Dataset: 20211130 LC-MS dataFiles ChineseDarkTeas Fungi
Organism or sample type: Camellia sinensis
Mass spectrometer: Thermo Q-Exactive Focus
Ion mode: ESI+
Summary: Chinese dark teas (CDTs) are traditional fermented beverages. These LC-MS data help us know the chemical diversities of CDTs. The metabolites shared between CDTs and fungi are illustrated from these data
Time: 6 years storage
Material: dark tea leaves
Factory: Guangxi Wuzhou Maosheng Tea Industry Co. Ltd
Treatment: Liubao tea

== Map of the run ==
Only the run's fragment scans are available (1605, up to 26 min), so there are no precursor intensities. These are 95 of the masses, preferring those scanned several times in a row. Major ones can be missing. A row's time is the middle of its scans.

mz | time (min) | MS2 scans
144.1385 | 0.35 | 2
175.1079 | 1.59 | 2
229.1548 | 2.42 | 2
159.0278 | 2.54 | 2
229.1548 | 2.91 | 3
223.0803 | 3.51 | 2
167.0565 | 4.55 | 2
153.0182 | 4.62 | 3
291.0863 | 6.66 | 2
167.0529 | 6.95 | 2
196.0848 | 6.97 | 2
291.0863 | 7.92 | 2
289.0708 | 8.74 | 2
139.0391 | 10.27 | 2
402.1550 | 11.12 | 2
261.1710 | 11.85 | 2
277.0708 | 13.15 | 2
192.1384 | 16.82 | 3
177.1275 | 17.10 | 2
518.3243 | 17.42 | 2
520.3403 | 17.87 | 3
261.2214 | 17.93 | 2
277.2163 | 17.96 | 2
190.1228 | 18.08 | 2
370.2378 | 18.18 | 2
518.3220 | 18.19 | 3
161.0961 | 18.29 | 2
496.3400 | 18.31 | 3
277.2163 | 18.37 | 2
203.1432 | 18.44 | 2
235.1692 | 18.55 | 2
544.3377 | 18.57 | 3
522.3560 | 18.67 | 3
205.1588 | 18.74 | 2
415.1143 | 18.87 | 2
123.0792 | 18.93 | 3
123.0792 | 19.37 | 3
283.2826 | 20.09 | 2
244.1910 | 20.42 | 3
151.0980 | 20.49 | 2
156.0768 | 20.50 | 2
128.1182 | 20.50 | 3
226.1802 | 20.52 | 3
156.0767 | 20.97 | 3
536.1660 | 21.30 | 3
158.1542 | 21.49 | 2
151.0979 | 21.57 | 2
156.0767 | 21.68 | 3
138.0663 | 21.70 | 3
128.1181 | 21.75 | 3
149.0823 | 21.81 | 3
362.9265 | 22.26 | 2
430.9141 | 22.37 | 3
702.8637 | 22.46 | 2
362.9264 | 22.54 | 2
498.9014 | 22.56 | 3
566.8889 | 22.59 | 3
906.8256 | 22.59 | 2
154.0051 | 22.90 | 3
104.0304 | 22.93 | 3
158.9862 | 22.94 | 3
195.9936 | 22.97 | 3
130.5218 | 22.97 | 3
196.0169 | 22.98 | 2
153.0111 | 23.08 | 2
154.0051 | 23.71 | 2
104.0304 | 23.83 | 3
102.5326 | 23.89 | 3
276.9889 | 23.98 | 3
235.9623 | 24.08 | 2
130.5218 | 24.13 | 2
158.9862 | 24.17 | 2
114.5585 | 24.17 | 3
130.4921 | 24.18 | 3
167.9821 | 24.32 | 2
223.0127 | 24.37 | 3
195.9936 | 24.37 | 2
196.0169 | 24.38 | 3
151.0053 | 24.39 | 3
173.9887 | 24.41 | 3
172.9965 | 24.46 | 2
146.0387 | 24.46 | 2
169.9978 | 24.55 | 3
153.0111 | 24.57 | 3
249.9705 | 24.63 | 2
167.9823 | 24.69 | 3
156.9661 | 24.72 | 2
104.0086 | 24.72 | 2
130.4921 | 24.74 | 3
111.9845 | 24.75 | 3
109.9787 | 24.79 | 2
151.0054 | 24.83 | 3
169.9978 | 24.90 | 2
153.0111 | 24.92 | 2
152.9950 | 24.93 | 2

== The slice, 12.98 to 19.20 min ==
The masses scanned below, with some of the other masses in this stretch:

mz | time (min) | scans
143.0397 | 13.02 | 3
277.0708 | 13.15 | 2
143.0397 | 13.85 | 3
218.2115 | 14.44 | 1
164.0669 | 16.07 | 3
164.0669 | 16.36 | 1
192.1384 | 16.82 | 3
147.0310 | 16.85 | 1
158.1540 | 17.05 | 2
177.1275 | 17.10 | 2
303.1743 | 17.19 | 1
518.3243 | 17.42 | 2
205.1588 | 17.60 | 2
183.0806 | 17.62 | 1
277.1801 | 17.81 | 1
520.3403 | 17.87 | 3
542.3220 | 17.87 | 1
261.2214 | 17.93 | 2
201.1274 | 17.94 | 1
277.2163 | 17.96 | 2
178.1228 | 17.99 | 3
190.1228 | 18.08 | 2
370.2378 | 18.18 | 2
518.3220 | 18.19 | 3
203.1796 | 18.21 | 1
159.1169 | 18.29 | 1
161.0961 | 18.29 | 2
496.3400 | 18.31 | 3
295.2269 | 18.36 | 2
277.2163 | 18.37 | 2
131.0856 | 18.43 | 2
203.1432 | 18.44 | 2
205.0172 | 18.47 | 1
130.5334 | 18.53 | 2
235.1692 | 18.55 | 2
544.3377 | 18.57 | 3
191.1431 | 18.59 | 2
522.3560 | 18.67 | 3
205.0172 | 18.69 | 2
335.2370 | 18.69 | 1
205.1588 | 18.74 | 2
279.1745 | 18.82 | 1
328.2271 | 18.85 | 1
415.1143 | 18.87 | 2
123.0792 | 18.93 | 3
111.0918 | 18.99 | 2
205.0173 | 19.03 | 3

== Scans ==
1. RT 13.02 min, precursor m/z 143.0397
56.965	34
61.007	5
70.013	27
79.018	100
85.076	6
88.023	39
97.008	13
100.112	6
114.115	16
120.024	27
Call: Formula: undetermined. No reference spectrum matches.

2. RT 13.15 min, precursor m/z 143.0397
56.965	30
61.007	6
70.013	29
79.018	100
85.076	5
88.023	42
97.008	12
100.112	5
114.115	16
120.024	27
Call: Formula: undetermined. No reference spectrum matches.

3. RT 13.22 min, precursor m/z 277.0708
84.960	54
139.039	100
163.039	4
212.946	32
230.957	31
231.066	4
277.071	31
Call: Best ion formula, uncertain: C14H13O6+. This spectrum alone may not be enough to confirm it.

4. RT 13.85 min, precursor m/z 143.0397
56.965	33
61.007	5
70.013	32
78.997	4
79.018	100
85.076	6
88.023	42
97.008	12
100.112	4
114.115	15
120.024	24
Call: Formula: undetermined. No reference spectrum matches.

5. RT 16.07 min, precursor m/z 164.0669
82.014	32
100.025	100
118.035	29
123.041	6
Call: Reads as magnesium adduct ion (MgC6H10N3O+). Estimated probability 0.56.

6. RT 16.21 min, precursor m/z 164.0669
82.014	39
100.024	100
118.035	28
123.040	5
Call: Reads as magnesium adduct ion (MgC6H10N3O+). Estimated probability 0.56.

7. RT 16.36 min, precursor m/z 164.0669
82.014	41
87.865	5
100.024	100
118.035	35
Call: Reads as magnesium adduct ion (MgC6H10N3O+). A better scan would help confirm this. Estimated probability 0.81.

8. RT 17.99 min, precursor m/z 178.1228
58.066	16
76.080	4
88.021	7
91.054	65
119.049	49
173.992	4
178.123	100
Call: [M]+ of C11H16NO; best candidate, uncertain: trimethyl(phenacyl)azanium, C[N+](C)(C)CC(=O)c1ccccc1. Estimated probability 0.51.
Fragment ions:
  58.066 = C3H8N+
  91.054 = C7H7+
  119.049 = C8H7O+
  178.123 = precursor
Candidates for C11H16NO [M]+, with the chance of each:
  51% trimethyl(phenacyl)azanium, C[N+](C)(C)CC(=O)c1ccccc1
  49% none of these

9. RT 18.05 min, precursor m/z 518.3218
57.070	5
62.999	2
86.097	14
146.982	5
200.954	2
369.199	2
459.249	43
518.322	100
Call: Ion formula C24H50NNaO7P+; adduct and structure open. Estimated probability 1.00. Class: Glycerophospholipids.
Fragment ions:
  57.070 = C4H9+
  86.097 = C5H12N+
  146.982 = C2H5NaO4P+
  459.249 = C21H41NaO7P+
  518.322 = precursor

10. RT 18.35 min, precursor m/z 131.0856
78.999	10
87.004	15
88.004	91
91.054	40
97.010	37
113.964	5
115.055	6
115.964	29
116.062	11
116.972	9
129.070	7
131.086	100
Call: Best ion formula, uncertain: C10H11+. Some main peaks are unassigned, so the spectrum may be mixed.

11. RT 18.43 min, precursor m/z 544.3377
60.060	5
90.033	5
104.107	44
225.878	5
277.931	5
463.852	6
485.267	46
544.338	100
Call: Ion formula C26H52NNaO7P+; adduct and structure open.

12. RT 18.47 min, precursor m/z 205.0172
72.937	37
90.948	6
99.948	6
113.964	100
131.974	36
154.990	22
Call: Reads as inorganic or metal-containing ion. Estimated probability 0.80.

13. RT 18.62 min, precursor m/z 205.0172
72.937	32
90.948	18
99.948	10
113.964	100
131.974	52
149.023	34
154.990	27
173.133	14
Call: Reads as iron adduct ion (FeC7H9N4+). Estimated probability 0.57.

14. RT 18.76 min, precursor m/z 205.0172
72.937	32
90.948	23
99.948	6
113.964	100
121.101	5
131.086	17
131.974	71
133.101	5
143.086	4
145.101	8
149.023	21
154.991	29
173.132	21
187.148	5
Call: Reads as inorganic or metal-containing ion. Estimated probability 0.80.

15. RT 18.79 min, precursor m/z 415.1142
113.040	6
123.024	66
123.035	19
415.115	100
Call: Ion C26H17F2O3+, likely [M+H]+ of C26H16F2O3; structure open. Estimated probability 0.82. Class: Benzene and substituted derivatives.
Fragment ions:
  123.024 = C7H4FO+
  415.115 = precursor
Candidates for C26H16F2O3 [M+H]+, with the chance of each:
  49% O=C(c1ccc(F)cc1)c1ccc(Oc2ccc(C(=O)c3ccc(F)cc3)cc2)cc1
  5% O=C(c1ccc(Oc2ccc(C(=O)c3cccc(F)c3)cc2)cc1)c1cccc(F)c1
  46% none of these

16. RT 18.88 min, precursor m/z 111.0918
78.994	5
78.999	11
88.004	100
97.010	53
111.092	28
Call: Ion formula C6H11N2+; adduct and structure open. A better scan would help confirm this. Some main peaks are unassigned, so the spectrum may be mixed.

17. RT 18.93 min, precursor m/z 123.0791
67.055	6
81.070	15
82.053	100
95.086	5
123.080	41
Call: Low-mass fragments fit 95.086 C7H11+, 81.070 C6H9+, 67.055 C5H7+. Formula: undetermined. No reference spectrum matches.

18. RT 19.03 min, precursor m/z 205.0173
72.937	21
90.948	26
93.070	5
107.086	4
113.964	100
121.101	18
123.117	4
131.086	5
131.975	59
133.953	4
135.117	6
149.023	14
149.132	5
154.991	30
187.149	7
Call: Reads as inorganic or metal-containing ion. Estimated probability 0.80.

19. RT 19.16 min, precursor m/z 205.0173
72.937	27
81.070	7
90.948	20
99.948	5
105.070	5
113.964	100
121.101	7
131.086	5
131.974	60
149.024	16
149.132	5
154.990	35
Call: Reads as inorganic or metal-containing ion. Estimated probability 0.80.

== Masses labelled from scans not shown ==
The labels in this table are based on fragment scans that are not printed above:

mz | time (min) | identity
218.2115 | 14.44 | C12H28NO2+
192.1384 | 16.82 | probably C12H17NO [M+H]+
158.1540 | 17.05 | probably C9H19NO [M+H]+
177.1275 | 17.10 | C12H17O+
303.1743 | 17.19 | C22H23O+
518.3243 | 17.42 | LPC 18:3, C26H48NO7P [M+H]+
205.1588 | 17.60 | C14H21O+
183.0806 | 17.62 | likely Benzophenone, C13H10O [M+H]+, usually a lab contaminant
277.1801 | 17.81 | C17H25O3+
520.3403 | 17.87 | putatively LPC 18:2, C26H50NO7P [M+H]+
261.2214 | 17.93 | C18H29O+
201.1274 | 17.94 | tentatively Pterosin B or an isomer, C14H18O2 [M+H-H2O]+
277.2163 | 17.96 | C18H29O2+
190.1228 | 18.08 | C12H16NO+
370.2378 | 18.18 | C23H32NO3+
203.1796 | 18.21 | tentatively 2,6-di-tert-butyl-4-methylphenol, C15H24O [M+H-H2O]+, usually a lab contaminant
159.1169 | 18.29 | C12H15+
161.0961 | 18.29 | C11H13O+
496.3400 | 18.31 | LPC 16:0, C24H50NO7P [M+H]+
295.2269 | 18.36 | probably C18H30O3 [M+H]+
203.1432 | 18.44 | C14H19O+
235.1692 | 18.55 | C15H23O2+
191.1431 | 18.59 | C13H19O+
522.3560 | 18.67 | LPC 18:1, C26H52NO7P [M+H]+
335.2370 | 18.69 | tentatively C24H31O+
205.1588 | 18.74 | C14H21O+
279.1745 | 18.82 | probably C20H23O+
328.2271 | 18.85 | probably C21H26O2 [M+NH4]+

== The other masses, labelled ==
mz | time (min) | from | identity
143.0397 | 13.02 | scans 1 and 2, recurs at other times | unknown (perhaps background, or a peak's tail)
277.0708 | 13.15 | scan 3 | tentatively C14H13O6+
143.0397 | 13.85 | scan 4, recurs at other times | unknown (perhaps background, or a peak's tail)
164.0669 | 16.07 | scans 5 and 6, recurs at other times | probably a magnesium adduct ion (perhaps background, or a peak's tail)
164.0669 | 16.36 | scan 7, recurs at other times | probably a magnesium adduct ion (perhaps background, or a peak's tail)
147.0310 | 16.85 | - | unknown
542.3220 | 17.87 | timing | probably [M+Na]+ of the molecule that gives 520.3403 (putatively LPC 18:2)
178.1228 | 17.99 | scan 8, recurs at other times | tentatively trimethyl(phenacyl)azanium, C11H16NO [M]+ (perhaps background, or a peak's tail)
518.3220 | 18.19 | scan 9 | C24H50NNaO7P+
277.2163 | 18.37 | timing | probably [M+H-H2O]+ of the molecule that gives 295.2269 (C18H30O3)
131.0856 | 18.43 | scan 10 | tentatively C10H11+ (the spectrum may be mixed)
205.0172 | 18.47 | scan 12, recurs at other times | probably an inorganic or metal-containing ion (perhaps background, or a peak's tail)
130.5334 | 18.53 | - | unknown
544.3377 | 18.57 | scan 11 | probably C26H52NNaO7P+
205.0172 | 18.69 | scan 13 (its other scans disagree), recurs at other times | probably an iron adduct ion (perhaps background, or a peak's tail)
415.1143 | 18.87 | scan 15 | probably C26H16F2O3 [M+H]+
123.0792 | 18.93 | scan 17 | unknown
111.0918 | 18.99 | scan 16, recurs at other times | probably C6H11N2+ (the spectrum may be mixed) (perhaps background, or a peak's tail)
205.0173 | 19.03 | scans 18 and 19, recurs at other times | probably an inorganic or metal-containing ion (perhaps background, or a peak's tail)

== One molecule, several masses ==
- At 17.87 min, 2 masses probably come from one molecule, putatively LPC 18:2 (C26H50NO7P): 520.3403 [M+H]+ and 542.3220 [M+Na]+.
- At 18.36 min, 2 masses probably come from one molecule, C18H30O3: 295.2269 [M+H]+ and 277.2163 [M+H-H2O]+.